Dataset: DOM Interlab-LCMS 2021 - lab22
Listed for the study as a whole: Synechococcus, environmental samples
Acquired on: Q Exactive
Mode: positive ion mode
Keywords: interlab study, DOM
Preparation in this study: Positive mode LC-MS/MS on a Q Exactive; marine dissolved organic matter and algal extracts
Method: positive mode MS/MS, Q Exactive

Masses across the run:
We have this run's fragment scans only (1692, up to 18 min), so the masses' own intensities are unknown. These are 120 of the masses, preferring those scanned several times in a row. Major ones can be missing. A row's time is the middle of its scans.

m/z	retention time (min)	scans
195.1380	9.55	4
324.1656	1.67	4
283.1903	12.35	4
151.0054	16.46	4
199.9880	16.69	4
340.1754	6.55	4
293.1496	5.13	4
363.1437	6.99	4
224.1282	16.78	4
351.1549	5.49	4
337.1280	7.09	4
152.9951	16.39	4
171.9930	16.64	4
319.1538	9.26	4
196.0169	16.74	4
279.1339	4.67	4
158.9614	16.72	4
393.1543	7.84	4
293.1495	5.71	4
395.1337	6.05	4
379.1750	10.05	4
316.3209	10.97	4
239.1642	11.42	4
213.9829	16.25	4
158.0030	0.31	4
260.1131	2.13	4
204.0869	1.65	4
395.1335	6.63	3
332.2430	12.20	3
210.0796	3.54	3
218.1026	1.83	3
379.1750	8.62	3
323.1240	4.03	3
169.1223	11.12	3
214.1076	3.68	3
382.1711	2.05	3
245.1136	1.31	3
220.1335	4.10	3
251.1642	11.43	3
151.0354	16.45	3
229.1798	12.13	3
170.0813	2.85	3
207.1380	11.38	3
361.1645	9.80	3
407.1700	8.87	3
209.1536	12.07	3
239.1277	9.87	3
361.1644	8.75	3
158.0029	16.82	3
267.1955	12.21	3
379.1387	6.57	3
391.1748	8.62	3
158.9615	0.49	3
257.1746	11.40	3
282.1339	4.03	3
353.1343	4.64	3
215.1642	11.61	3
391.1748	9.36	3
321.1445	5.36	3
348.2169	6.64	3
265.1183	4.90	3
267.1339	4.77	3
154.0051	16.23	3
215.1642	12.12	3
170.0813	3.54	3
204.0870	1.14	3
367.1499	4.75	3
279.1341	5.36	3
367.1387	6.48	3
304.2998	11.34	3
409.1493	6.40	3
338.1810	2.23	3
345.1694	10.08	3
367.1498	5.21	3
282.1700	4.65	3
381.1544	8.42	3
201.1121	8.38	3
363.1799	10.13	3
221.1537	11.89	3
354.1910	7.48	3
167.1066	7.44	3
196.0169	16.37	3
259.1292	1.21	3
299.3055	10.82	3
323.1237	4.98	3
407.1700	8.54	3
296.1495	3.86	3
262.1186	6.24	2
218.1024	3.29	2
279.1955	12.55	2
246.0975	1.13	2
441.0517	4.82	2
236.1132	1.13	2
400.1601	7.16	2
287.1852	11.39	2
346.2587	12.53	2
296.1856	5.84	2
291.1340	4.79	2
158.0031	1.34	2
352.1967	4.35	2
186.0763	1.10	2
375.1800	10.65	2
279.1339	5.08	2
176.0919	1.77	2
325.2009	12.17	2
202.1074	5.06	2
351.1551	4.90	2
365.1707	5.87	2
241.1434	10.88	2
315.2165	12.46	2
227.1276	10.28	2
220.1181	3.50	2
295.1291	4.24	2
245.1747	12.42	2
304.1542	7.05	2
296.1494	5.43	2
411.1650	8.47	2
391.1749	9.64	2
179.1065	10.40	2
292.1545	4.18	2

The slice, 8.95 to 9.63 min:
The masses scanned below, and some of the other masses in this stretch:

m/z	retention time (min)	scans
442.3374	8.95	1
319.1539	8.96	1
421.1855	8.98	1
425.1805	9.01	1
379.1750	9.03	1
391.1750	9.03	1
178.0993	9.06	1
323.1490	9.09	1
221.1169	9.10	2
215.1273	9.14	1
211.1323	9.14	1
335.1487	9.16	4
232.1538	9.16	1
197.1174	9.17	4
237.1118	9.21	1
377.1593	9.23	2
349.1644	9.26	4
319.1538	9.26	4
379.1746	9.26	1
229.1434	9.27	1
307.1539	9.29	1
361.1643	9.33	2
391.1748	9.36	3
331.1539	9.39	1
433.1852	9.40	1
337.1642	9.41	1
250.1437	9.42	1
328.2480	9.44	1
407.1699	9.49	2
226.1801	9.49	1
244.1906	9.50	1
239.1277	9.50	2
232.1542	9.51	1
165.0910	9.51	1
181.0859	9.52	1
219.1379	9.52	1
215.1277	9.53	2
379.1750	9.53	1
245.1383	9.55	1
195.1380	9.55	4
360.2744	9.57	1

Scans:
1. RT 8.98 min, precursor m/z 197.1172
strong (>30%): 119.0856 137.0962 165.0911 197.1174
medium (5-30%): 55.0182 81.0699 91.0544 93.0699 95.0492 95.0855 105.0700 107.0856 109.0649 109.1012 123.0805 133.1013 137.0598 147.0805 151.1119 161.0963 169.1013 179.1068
Level 3: related to the [M+H]+ ion of Methyl jasmonate, CCC=CCC1C(=O)CCC1CC(=O)OC, with -C2H4 (-28.0313 Da). 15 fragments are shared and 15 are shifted. Likely C11H16O3, observed as [M+H]+. The formula is firmer than the structure.
Peak assignments:
- 55.0182: C3H3O+
- 81.0699: C6H9+
- 91.0544: C7H7+
- 93.0699: C7H9+
- 95.0492: C6H7O+
- 95.0855: C7H11+
- 105.0700: C8H9+ loss of C3H8O3
- 107.0856: C8H11+ loss of C3H6O3
- 109.0649: C7H9O+ loss of C4H8O2
- 109.1012: C8H13+ loss of C3H4O3
- 119.0856: C9H11+ loss of C2H6O3
- 123.0805: C8H11O+ loss of C3H6O2
- 133.1013: C10H13+ loss of CH2O2 + H2O
- 137.0598: C8H9O2+ loss of C3H8O
- 137.0962: C9H13O+ loss of C2H4O2
- 147.0805: C10H11O+
- 151.1119: C10H15O+ loss of CH2O2
- 161.0963: C11H13O+ loss of 2 H2O
- 165.0911: C10H13O2+ loss of CH4O
- 179.1068: C11H15O2+ loss of H2O
- 197.1174: precursor

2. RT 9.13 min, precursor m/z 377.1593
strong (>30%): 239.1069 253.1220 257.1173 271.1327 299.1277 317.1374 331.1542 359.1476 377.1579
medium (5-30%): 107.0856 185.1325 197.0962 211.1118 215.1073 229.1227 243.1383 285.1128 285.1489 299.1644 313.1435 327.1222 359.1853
Composition C20H25O7+; not identified further. (p = 1.00).
Peak assignments:
- 107.0856: C8H11+
- 185.1325: C14H17+
- 197.0962: C14H13O+
- 211.1118: C15H15O+
- 215.1073: C14H15O2+
- 229.1227: C15H17O2+
- 239.1069: C16H15O2+
- 243.1383: C16H19O2+
- 253.1220: C17H17O2+
- 257.1173: C16H17O3+
- 271.1327: C17H19O3+
- 285.1128: C17H17O4+ loss of C3H8O3
- 285.1489: C18H21O3+ loss of C2H4O4
- 299.1277: C18H19O4+ loss of C2H6O3
- 299.1644: C19H23O3+ loss of CH2O4
- 313.1435: C19H21O4+ loss of CH2O2 + H2O
- 317.1374: C18H21O5+ loss of C2H4O2
- 327.1222: C19H19O5+
- 331.1542: C19H23O5+ loss of CH2O2
- 377.1579: precursor

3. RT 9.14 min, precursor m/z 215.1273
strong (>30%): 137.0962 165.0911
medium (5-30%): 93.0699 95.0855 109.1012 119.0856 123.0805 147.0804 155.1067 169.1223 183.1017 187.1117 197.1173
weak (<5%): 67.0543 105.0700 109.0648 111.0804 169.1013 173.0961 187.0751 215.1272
Ion C11H19O4+, likely [M+H]+ of C11H18O4; structure open. (p = 0.98).
Peak assignments:
- 93.0699: C7H9+
- 95.0855: C7H11+
- 105.0700: C8H9+
- 109.1012: C8H13+
- 119.0856: C9H11+
- 123.0805: C8H11O+ loss of C3H8O3
- 137.0962: C9H13O+ loss of C2H6O3
- 147.0804: C10H11O+
- 155.1067: C9H15O2+ loss of C2H4O2
- 165.0911: C10H13O2+
- 169.1223: C10H17O2+ loss of CH2O2
- 183.1017: C10H15O3+ loss of CH4O
- 197.1173: C11H17O3+ loss of H2O
- 215.1272: precursor

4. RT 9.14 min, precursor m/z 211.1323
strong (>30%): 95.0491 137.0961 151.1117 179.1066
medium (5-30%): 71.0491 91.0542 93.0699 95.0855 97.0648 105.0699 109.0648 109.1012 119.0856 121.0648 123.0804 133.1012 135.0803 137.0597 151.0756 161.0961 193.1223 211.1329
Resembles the [M+H]+ spectrum of Methyl jasmonate (CCC=CCC1C(=O)CCC1CC(=O)OC, m/z 225.1485); the precursor differs by -CH2. 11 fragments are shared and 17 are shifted. Ion C12H19O3+, neutral C12H18O3. Suggests one CH2 fewer (demethylated form or lower homolog). The formula is firmer than the structure.
Peak assignments:
- 71.0491: C4H7O+
- 91.0542: C7H7+
- 93.0699: C7H9+
- 95.0491: C6H7O+
- 95.0855: C7H11+
- 97.0648: C6H9O+
- 105.0699: C8H9+
- 109.0648: C7H9O+
- 109.1012: C8H13+
- 119.0856: C9H11+ loss of C3H8O3
- 123.0804: C8H11O+ loss of C4H8O2
- 133.1012: C10H13+ loss of C2H6O3
- 135.0803: C9H11O+ loss of C3H8O2
- 137.0597: C8H9O2+ loss of C4H10O
- 137.0961: C9H13O+ loss of C3H6O2
- 151.0756: C9H11O2+ loss of C3H8O
- 151.1117: C10H15O+ loss of C2H4O2
- 161.0961: C11H13O+
- 179.1066: C11H15O2+ loss of CH4O
- 193.1223: C12H17O2+ loss of H2O
- 211.1329: precursor

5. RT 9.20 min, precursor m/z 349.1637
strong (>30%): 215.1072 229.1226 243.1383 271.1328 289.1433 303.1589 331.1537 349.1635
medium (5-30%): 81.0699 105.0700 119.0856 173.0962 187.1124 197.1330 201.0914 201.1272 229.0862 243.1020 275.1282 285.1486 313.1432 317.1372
Composition C19H25O6+; not identified further. (p = 1.00).
Peak assignments:
- 81.0699: C6H9+
- 105.0700: C8H9+
- 119.0856: C9H11+
- 173.0962: C12H13O+
- 187.1124: C13H15O+
- 197.1330: C15H17+
- 201.0914: C13H13O2+
- 201.1272: C14H17O+
- 215.1072: C14H15O2+
- 229.0862: C14H13O3+
- 229.1226: C15H17O2+
- 243.1020: C15H15O3+
- 243.1383: C16H19O2+
- 271.1328: C17H19O3+ loss of C2H6O3
- 275.1282: C16H19O4+ loss of C3H6O2
- 285.1486: C18H21O3+ loss of CH2O2 + H2O
- 289.1433: C17H21O4+ loss of C2H4O2
- 303.1589: C18H23O4+ loss of CH2O2
- 313.1432: C19H21O4+ loss of 2 H2O
- 331.1537: C19H23O5+ loss of H2O
- 349.1635: precursor

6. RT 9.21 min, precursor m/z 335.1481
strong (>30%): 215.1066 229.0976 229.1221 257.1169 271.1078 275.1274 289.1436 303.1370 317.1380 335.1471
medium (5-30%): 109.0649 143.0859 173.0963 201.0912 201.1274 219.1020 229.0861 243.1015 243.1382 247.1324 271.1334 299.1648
Composition C18H23O6+; not identified further. (p = 0.99).
Peak assignments:
- 109.0649: C7H9O+
- 143.0859: C11H11+
- 173.0963: C12H13O+
- 201.0912: C13H13O2+
- 201.1274: C14H17O+
- 215.1066: C14H15O2+
- 219.1020: C13H15O3+
- 229.0861: C14H13O3+
- 229.1221: C15H17O2+
- 243.1015: C15H15O3+ loss of C3H8O3
- 243.1382: C16H19O2+ loss of C2H4O4
- 247.1324: C15H19O3+ loss of C3H4O3
- 257.1169: C16H17O3+ loss of C2H6O3
- 271.1334: C17H19O3+ loss of CH2O2 + H2O
- 275.1274: C16H19O4+ loss of C2H4O2
- 289.1436: C17H21O4+ loss of CH2O2
- 317.1380: C18H21O5+ loss of H2O
- 335.1471: precursor

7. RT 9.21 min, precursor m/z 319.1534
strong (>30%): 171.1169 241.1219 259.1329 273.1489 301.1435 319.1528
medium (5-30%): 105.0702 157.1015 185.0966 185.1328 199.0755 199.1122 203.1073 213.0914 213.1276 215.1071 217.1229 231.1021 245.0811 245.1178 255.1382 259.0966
Composition C18H23O5+; not identified further. (p = 1.00).
Peak assignments:
- 105.0702: C8H9+
- 157.1015: C12H13+
- 171.1169: C13H15+
- 185.0966: C13H13O+
- 185.1328: C14H17+
- 199.0755: C13H11O2+
- 199.1122: C14H15O+
- 203.1073: C13H15O2+
- 213.0914: C14H13O2+
- 213.1276: C15H17O+
- 215.1071: C14H15O2+
- 217.1229: C14H17O2+
- 231.1021: C14H15O3+ loss of C4H8O2
- 241.1219: C16H17O2+ loss of C2H6O3
- 245.0811: C14H13O4+ loss of C4H10O
- 245.1178: C15H17O3+ loss of C3H6O2
- 255.1382: C17H19O2+ loss of CH2O2 + H2O
- 259.0966: C15H15O4+ loss of C3H8O
- 259.1329: C16H19O3+ loss of C2H4O2
- 273.1489: C17H21O3+ loss of CH2O2
- 301.1435: C18H21O4+ loss of H2O
- 319.1528: precursor

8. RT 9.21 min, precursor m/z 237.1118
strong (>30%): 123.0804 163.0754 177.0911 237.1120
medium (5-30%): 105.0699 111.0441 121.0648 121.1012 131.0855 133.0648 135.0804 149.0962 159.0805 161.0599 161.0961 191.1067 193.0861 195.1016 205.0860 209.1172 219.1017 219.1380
Composition C13H17O4+; not identified further. (p = 1.00).
Peak assignments:
- 105.0699: C8H9+
- 111.0441: C6H7O2+
- 121.0648: C8H9O+
- 121.1012: C9H13+
- 123.0804: C8H11O+
- 131.0855: C10H11+
- 133.0648: C9H9O+
- 135.0804: C9H11O+
- 149.0962: C10H13O+ loss of C3H4O3
- 159.0805: C11H11O+ loss of C2H6O3
- 161.0599: C10H9O2+ loss of C3H8O2
- 161.0961: C11H13O+ loss of C2H4O3
- 163.0754: C10H11O2+ loss of C3H6O2
- 177.0911: C11H13O2+ loss of C2H4O2
- 191.1067: C12H15O2+ loss of CH2O2
- 193.0861: C11H13O3+ loss of C2H4O
- 195.1016: C11H15O3+ loss of C2H2O
- 205.0860: C12H13O3+ loss of CH4O
- 209.1172: C12H17O3+ loss of CO
- 219.1017: C13H15O3+ loss of H2O
- 237.1120: precursor

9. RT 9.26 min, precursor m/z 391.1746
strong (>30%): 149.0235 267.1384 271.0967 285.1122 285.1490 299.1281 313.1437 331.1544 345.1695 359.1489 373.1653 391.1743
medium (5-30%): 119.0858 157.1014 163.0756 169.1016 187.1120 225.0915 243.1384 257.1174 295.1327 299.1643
Ion C21H27O7+, likely [M+H]+ of C21H26O7; structure open. (p = 0.85).
Ranked candidates for C21H26O7 [M+H]+:
- Salvinorin B, COC(=O)C1CC(O)C(=O)C2C1(C)CCC1C(=O)OC(c3ccoc3)CC12C 49%
- COC1C(=O)C=C(C)C2CC3OC(=O)CC4C(C)C(=O)C5(O)OCC34C5C21C 3%
- none of these 48%
Peak assignments:
- 119.0858: C9H11+
- 149.0235: C8H5O3+
- 157.1014: C12H13+
- 163.0756: C10H11O2+
- 169.1016: C13H13+
- 187.1120: C13H15O+
- 225.0915: C15H13O2+
- 243.1384: C16H19O2+
- 257.1174: C16H17O3+
- 267.1384: C18H19O2+
- 271.0967: C16H15O4+
- 285.1122: C17H17O4+
- 285.1490: C18H21O3+
- 295.1327: C19H19O3+
- 299.1281: C18H19O4+ loss of C3H8O3
- 299.1643: C19H23O3+ loss of C2H4O4
- 313.1437: C19H21O4+ loss of C2H6O3
- 331.1544: C19H23O5+ loss of C2H4O2
- 345.1695: C20H25O5+ loss of CH2O2
- 359.1489: C20H23O6+ loss of CH4O
- 373.1653: C21H25O6+ loss of H2O
- 391.1743: precursor

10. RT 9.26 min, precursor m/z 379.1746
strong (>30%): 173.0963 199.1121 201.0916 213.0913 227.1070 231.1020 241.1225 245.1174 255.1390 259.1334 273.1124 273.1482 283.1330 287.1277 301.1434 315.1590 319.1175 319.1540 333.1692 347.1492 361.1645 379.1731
Ion C20H27O7+, likely [M+H]+ of C20H26O7; structure open. (p = 0.95).
Peak assignments:
- 173.0963: C12H13O+
- 199.1121: C14H15O+
- 201.0916: C13H13O2+
- 213.0913: C14H13O2+
- 227.1070: C15H15O2+
- 231.1020: C14H15O3+
- 241.1225: C16H17O2+
- 245.1174: C15H17O3+
- 255.1390: C17H19O2+
- 259.1334: C16H19O3+
- 273.1124: C16H17O4+
- 273.1482: C17H21O3+
- 283.1330: C18H19O3+
- 287.1277: C17H19O4+ loss of C3H8O3
- 301.1434: C18H21O4+ loss of C2H6O3
- 315.1590: C19H23O4+ loss of CH2O2 + H2O
- 319.1175: C17H19O6+ loss of C3H8O
- 319.1540: C18H23O5+ loss of C2H4O2
- 333.1692: C19H25O5+ loss of CH2O2
- 347.1492: C19H23O6+ loss of CH4O
- 361.1645: C20H25O6+ loss of H2O
- 379.1731: precursor

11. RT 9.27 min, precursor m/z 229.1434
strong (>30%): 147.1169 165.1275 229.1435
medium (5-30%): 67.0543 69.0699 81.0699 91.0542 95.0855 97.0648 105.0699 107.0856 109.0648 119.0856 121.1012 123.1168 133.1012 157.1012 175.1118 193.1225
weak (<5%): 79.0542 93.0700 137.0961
C12H20O4, [M+H]+: FA 12:2;O2 or an isomer (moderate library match). (fatty acid).
Peak assignments:
- 67.0543: C5H7+
- 69.0699: C5H9+
- 79.0542: C6H7+
- 81.0699: C6H9+
- 91.0542: C7H7+
- 93.0700: C7H9+
- 95.0855: C7H11+
- 97.0648: C6H9O+
- 105.0699: C8H9+
- 107.0856: C8H11+
- 109.0648: C7H9O+
- 119.0856: C9H11+
- 121.1012: C9H13+
- 123.1168: C9H15+
- 133.1012: C10H13+
- 147.1169: C11H15+
- 157.1012: C12H13+
- 165.1275: C11H17O+ loss of CH2O2 + H2O
- 175.1118: C12H15O+ loss of 3 H2O
- 193.1225: C12H17O2+ loss of 2 H2O
- 229.1435: precursor

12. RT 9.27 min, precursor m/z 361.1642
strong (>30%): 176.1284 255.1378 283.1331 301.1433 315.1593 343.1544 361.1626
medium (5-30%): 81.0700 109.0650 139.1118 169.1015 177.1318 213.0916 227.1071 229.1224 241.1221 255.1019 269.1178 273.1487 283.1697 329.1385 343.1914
Elutes with scan 10, and the two masses fit one molecule, C20H26O7, as [M+H]+ there and [M+H-H2O]+ here. So this ion is probably C20H25O6+.
Ranked candidates for C20H24O6 [M+H]+:
- C=C1CC23CC1(O)CCC2C12CC4OC4C(C)(C(=O)O1)C2C3C(=O)OC 7%
- COC(=O)C12C(=O)CCCC1CC(=O)C1=C2CCC2(C)C(=O)CCC12O 5%
- none of these 88%
Peak assignments:
- 81.0700: C6H9+
- 109.0650: C7H9O+
- 139.1118: C9H15O+
- 169.1015: C13H13+
- 213.0916: C14H13O2+
- 227.1071: C15H15O2+
- 229.1224: C15H17O2+
- 241.1221: C16H17O2+
- 255.1019: C16H15O3+
- 255.1378: C17H19O2+
- 269.1178: C17H17O3+ loss of C3H8O3
- 273.1487: C17H21O3+ loss of C3H4O3
- 283.1331: C18H19O3+ loss of C2H6O3
- 283.1697: C19H23O2+ loss of CH2O4
- 301.1433: C18H21O4+ loss of C2H4O2
- 315.1593: C19H23O4+ loss of CH2O2
- 329.1385: C19H21O5+ loss of CH4O
- 343.1544: C20H23O5+ loss of H2O
- 361.1626: precursor

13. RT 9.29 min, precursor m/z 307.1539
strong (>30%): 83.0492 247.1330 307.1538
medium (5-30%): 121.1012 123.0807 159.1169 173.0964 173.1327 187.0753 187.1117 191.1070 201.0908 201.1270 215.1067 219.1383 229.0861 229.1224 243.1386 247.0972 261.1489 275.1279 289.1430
Composition C17H23O5+; not identified further. (p = 1.00).
Peak assignments:
- 83.0492: C5H7O+
- 121.1012: C9H13+
- 123.0807: C8H11O+
- 159.1169: C12H15+
- 173.0964: C12H13O+
- 173.1327: C13H17+
- 187.0753: C12H11O2+
- 187.1117: C13H15O+
- 191.1070: C12H15O2+
- 201.0908: C13H13O2+
- 201.1270: C14H17O+
- 215.1067: C14H15O2+ loss of C3H8O3
- 219.1383: C14H19O2+ loss of C3H4O3
- 229.0861: C14H13O3+
- 229.1224: C15H17O2+ loss of C2H6O3
- 243.1386: C16H19O2+ loss of CH2O2 + H2O
- 247.0972: C14H15O4+ loss of C3H8O
- 247.1330: C15H19O3+ loss of C2H4O2
- 261.1489: C16H21O3+ loss of CH2O2
- 275.1279: C16H19O4+ loss of CH4O
- 289.1430: C17H21O4+ loss of H2O
- 307.1538: precursor

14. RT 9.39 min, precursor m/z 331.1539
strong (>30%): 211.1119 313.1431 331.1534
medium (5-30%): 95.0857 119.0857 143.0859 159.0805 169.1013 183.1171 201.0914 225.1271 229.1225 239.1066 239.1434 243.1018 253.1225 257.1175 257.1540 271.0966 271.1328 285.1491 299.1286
Composition C19H23O5+; not identified further. May be an in-source fragment. (p = 1.00).
Peak assignments:
- 95.0857: C7H11+
- 119.0857: C9H11+
- 143.0859: C11H11+
- 159.0805: C11H11O+
- 169.1013: C13H13+
- 183.1171: C14H15+
- 201.0914: C13H13O2+
- 211.1119: C15H15O+
- 225.1271: C16H17O+
- 229.1225: C15H17O2+
- 239.1066: C16H15O2+ loss of C3H8O3
- 239.1434: C17H19O+ loss of C2H4O4
- 243.1018: C15H15O3+ loss of C4H8O2
- 253.1225: C17H17O2+ loss of C2H6O3
- 257.1175: C16H17O3+ loss of C3H6O2
- 257.1540: C17H21O2+ loss of C2H2O3
- 271.0966: C16H15O4+ loss of C3H8O
- 271.1328: C17H19O3+ loss of C2H4O2
- 285.1491: C18H21O3+ loss of CH2O2
- 299.1286: C18H19O4+ loss of CH4O
- 313.1431: C19H21O4+ loss of H2O
- 331.1534: precursor

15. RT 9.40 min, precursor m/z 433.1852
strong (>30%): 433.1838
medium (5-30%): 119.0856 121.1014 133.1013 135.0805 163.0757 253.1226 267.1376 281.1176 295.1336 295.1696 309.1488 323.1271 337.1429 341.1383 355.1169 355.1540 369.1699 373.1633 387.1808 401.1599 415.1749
Ion C23H29O8+, likely [M+H]+ of C23H28O8; structure open. (p = 0.72).
Ranked candidates for C23H28O8 [M+H]+:
- Salvinorin A, COC(=O)C1CC(OC(C)=O)C(=O)C2C1(C)CCC1C(=O)OC(c3ccoc3)CC12C 45%
- sethukarailide, C=C(C)C1CCC2(O)C(=O)OC(CC(C)=Cc3cc(C(=O)OC)c(o3)C1)C2OC(C)=O 3%
- none of these 52%
Peak assignments:
- 119.0856: C9H11+
- 121.1014: C9H13+
- 133.1013: C10H13+
- 135.0805: C9H11O+
- 163.0757: C10H11O2+
- 253.1226: C17H17O2+
- 267.1376: C18H19O2+
- 281.1176: C18H17O3+
- 295.1336: C19H19O3+
- 295.1696: C20H23O2+
- 309.1488: C20H21O3+
- 323.1271: C20H19O4+
- 337.1429: C21H21O4+
- 341.1383: C20H21O5+ loss of C3H8O3
- 355.1169: C20H19O6+
- 355.1540: C21H23O5+ loss of C2H6O3
- 369.1699: C22H25O5+ loss of CH2O2 + H2O
- 373.1633: C21H25O6+ loss of C2H4O2
- 387.1808: C22H27O6+ loss of CH2O2
- 401.1599: C22H25O7+ loss of CH4O
- 415.1749: C23H27O7+ loss of H2O
- 433.1838: precursor

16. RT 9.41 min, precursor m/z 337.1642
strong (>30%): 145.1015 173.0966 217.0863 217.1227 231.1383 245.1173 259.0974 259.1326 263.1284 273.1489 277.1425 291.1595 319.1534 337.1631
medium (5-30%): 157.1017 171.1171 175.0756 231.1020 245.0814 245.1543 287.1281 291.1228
Ion C18H25O6+, likely [M+H]+ of C18H24O6; structure open. (p = 0.85).
Ranked candidates for C18H24O6 [M+H]+:
- COC(=O)C12CC3(C)CC(C=C(C)C(=O)O)(CC(C(=O)O)(C3)C1)C2 6%
- CCCC1C2=C(CCC3=C(CC1CC)C(=O)OC3O)C(O)OC2=O 6%
- none of these 88%
Peak assignments:
- 145.1015: C11H13+
- 157.1017: C12H13+
- 171.1171: C13H15+
- 173.0966: C12H13O+
- 175.0756: C11H11O2+
- 217.0863: C13H13O3+
- 217.1227: C14H17O2+
- 231.1020: C14H15O3+
- 231.1383: C15H19O2+
- 245.1173: C15H17O3+ loss of C3H8O3
- 245.1543: C16H21O2+ loss of C2H4O4
- 259.0974: C15H15O4+
- 259.1326: C16H19O3+ loss of C2H6O3
- 263.1284: C15H19O4+ loss of C3H6O2
- 273.1489: C17H21O3+ loss of CH2O2 + H2O
- 277.1425: C16H21O4+ loss of C2H4O2
- 287.1281: C17H19O4+
- 291.1228: C16H19O5+ loss of C2H6O
- 291.1595: C17H23O4+ loss of CH2O2
- 319.1534: C18H23O5+ loss of H2O
- 337.1631: precursor

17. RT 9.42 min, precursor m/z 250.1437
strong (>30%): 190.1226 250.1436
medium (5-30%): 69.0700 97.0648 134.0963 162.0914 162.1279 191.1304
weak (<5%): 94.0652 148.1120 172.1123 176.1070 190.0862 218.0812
Composition C14H20NO3+; not identified further. (p = 1.00).
Peak assignments:
- 69.0700: C5H9+
- 94.0652: C6H8N+
- 97.0648: C6H9O+
- 134.0963: C9H12N+
- 148.1120: C10H14N+
- 162.0914: C10H12NO+ loss of C4H8O2
- 162.1279: C11H16N+ loss of C3H4O3
- 172.1123: C12H14N+ loss of C2H6O3
- 176.1070: C11H14NO+ loss of C3H6O2
- 190.0862: C11H12NO2+ loss of C3H8O
- 190.1226: C12H16NO+ loss of C2H4O2
- 191.1304: C12H17NO+•
- 250.1436: precursor

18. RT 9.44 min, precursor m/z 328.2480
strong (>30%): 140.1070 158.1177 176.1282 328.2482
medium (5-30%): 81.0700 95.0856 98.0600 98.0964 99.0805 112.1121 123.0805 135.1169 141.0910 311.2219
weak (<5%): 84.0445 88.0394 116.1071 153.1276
Level 3: C18H33NO4 | [M+H]+ | CC(C)CC1NC(=O)CCCCCCCC(C)OC(=O)CC1O or isomer.
Peak assignments:
- 112.1121: C7H14N+
- 116.1071: C6H14NO+
- 123.0805: C8H11O+
- 135.1169: C10H15+
- 140.1070: C8H14NO+
- 158.1177: C8H16NO2+
- 176.1282: C8H18NO3+
- 328.2482: precursor

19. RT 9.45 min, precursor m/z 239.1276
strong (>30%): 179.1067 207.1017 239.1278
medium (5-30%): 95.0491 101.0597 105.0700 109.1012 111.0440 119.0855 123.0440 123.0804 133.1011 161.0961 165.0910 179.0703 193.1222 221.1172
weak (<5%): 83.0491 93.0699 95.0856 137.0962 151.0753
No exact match. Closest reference: Methyl jasmonate, CCC=CCC1C(=O)CCC1CC(=O)OC ([M+H]+ 225.1485), shifted by +13.9793 (+O -H2). 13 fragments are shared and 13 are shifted. Formula C13H18O4, [M+H]+. The scaffold is a hypothesis.
Peak assignments:
- 83.0491: C5H7O+
- 93.0699: C7H9+
- 95.0491: C6H7O+
- 95.0856: C7H11+
- 105.0700: C8H9+
- 109.1012: C8H13+
- 111.0440: C6H7O2+
- 119.0855: C9H11+
- 123.0440: C7H7O2+
- 123.0804: C8H11O+
- 133.1011: C10H13+
- 137.0962: C9H13O+
- 151.0753: C9H11O2+ loss of C4H8O2
- 161.0961: C11H13O+ loss of C2H6O3
- 165.0910: C10H13O2+ loss of C3H6O2
- 179.0703: C10H11O3+ loss of C3H8O
- 179.1067: C11H15O2+ loss of C2H4O2
- 193.1222: C12H17O2+ loss of CH2O2
- 207.1017: C12H15O3+ loss of CH4O
- 221.1172: C13H17O3+ loss of H2O
- 239.1278: precursor

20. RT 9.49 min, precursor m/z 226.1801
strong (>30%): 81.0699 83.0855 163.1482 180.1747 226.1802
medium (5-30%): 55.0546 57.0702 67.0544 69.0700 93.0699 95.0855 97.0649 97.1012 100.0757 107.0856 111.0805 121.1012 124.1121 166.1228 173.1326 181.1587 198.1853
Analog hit: FA 13:1;O2 | [M+H-H2O]+ | delta -0.9840 | +HN -O. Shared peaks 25, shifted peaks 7. Ion formula C13H24NO2+. Suggests O replaced by NH (such as acid to amide). The formula is firmer than the structure.
Peak assignments:
- 55.0546: C4H7+
- 57.0702: C4H9+
- 67.0544: C5H7+
- 69.0700: C5H9+
- 81.0699: C6H9+
- 83.0855: C6H11+
- 93.0699: C7H9+
- 95.0855: C7H11+
- 97.0649: C6H9O+
- 97.1012: C7H13+
- 100.0757: C5H10NO+
- 107.0856: C8H11+
- 111.0805: C7H11O+
- 121.1012: C9H13+
- 124.1121: C8H14N+
- 163.1482: C12H19+ loss of CH5NO2
- 180.1747: C12H22N+ loss of CH2O2
- 181.1587: C12H21O+ loss of CH3NO
- 226.1802: precursor

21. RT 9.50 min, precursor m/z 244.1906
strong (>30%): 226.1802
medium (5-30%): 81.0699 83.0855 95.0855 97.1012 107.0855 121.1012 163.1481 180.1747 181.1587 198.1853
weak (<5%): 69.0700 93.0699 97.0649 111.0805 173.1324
Ion C13H26NO3+, likely [M+H]+ of C13H25NO3; structure open. (p = 0.99). Class: Fatty Acyls.
Ranked candidates for C13H25NO3 [M+H]+:
- 13-amino-13-oxotridecanoic acid, NC(=O)CCCCCCCCCCCC(=O)O (in silico) 21%
- none of these 79%
Peak assignments:
- 81.0699: C6H9+
- 83.0855: C6H11+
- 95.0855: C7H11+
- 97.0649: C6H9O+
- 97.1012: C7H13+
- 107.0855: C8H11+
- 121.1012: C9H13+
- 163.1481: C12H19+
- 173.1324: C13H17+
- 180.1747: C12H22N+ loss of CH2O2 + H2O
- 181.1587: C12H21O+ loss of CH5NO2
- 198.1853: C12H24NO+ loss of CH2O2
- 226.1802: C13H24NO2+ loss of H2O

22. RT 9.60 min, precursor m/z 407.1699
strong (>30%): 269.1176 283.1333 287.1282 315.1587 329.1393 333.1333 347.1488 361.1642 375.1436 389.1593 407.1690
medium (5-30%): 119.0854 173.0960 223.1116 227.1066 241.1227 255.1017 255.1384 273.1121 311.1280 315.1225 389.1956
Ion C21H27O8+, likely [M+H]+ of C21H26O8; structure open. (p = 0.83).
Ranked candidates for C21H26O8 [M+H]+:
- Ailantinol A, COC(=O)C(C)C1CC(=O)OC2CC3C(C)=CC(=O)C(O)C3(C)C3C(=O)OCC213 40%
- COC(=O)CC1C(C)C(=O)OC2CC3C(C)=CC(=O)C(O)C3(C)C3C(=O)OCC213 15%
- none of these 45%
Peak assignments:
- 119.0854: C9H11+
- 173.0960: C12H13O+
- 223.1116: C16H15O+
- 227.1066: C15H15O2+
- 241.1227: C16H17O2+
- 255.1017: C16H15O3+
- 255.1384: C17H19O2+
- 269.1176: C17H17O3+
- 273.1121: C16H17O4+
- 283.1333: C18H19O3+
- 287.1282: C17H19O4+
- 311.1280: C19H19O4+
- 315.1225: C18H19O5+ loss of C3H8O3
- 315.1587: C19H23O4+ loss of C2H4O4
- 329.1393: C19H21O5+ loss of C2H6O3
- 333.1333: C18H21O6+ loss of C3H6O2
- 347.1488: C19H23O6+ loss of C2H4O2
- 361.1642: C20H25O6+ loss of CH2O2
- 375.1436: C20H23O7+ loss of CH4O
- 389.1593: C21H25O7+ loss of H2O
- 407.1690: precursor

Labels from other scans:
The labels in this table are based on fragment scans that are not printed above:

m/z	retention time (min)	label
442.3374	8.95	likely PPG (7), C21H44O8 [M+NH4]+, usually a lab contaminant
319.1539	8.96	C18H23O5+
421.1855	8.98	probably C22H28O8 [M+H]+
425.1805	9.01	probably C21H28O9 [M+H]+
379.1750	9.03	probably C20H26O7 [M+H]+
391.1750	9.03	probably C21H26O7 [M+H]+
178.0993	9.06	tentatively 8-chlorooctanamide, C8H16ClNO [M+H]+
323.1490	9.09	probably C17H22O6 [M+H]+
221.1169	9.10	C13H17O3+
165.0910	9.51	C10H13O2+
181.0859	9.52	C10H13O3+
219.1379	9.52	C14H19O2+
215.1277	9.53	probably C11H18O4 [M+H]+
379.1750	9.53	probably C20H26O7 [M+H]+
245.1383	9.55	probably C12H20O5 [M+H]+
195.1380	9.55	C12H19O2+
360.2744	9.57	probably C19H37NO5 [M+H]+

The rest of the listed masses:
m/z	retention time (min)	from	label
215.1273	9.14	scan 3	probably C11H18O4 [M+H]+
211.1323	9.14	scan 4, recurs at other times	probably C12H18O3 [M+H]+ (perhaps background, or a peak's tail)
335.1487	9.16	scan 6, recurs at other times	C18H23O6+ (perhaps background, or a peak's tail)
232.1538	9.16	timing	probably [M+NH4]+ of the molecule that gives 215.1273 (C11H18O4)
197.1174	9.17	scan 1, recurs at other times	probably C11H16O3 [M+H]+ (perhaps background, or a peak's tail)
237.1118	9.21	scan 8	C13H17O4+
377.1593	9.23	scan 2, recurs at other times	C20H25O7+ (perhaps background, or a peak's tail)
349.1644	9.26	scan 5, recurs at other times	C19H25O6+ (perhaps background, or a peak's tail)
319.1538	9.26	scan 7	C18H23O5+
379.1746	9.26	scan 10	probably C20H26O7 [M+H]+
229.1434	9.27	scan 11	tentatively FA 12:2;O2 or an isomer, C12H20O4 [M+H]+
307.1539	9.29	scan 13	C17H23O5+
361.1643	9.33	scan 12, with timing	probably [M+H-H2O]+ of the molecule that gives 379.1746 (C20H26O7)
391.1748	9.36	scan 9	probably C21H26O7 [M+H]+
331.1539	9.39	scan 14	C19H23O5+
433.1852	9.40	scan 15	probably C23H28O8 [M+H]+
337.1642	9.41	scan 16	probably C18H24O6 [M+H]+
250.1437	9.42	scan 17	C14H20NO3+
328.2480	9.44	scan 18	tentatively CC(C)CC1NC(=O)CCCCCCCC(C)OC(=O)CC1O or an isomer, C18H33NO4 [M+H]+
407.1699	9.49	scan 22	probably C21H26O8 [M+H]+
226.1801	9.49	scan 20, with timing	probably [M+H-H2O]+ of the molecule that gives 244.1906 (C13H25NO3)
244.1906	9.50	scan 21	probably C13H25NO3 [M+H]+
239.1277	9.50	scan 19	probably C13H18O4 [M+H]+
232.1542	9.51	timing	probably [M+NH4]+ of the molecule that gives 215.1277 (C11H18O4)

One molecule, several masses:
- At 9.14 min, 2 masses probably come from one molecule, C11H18O4: 215.1273 [M+H]+ and 232.1538 [M+NH4]+.
- At 9.26 min, 2 masses probably come from one molecule, C20H26O7: 379.1746 [M+H]+ and 361.1643 [M+H-H2O]+.
- At 9.50 min, 2 masses probably come from one molecule, C13H25NO3: 244.1906 [M+H]+ and 226.1801 [M+H-H2O]+.
- At 9.53 min, 2 masses probably come from one molecule, C11H18O4: 215.1277 [M+H]+ and 232.1542 [M+NH4]+.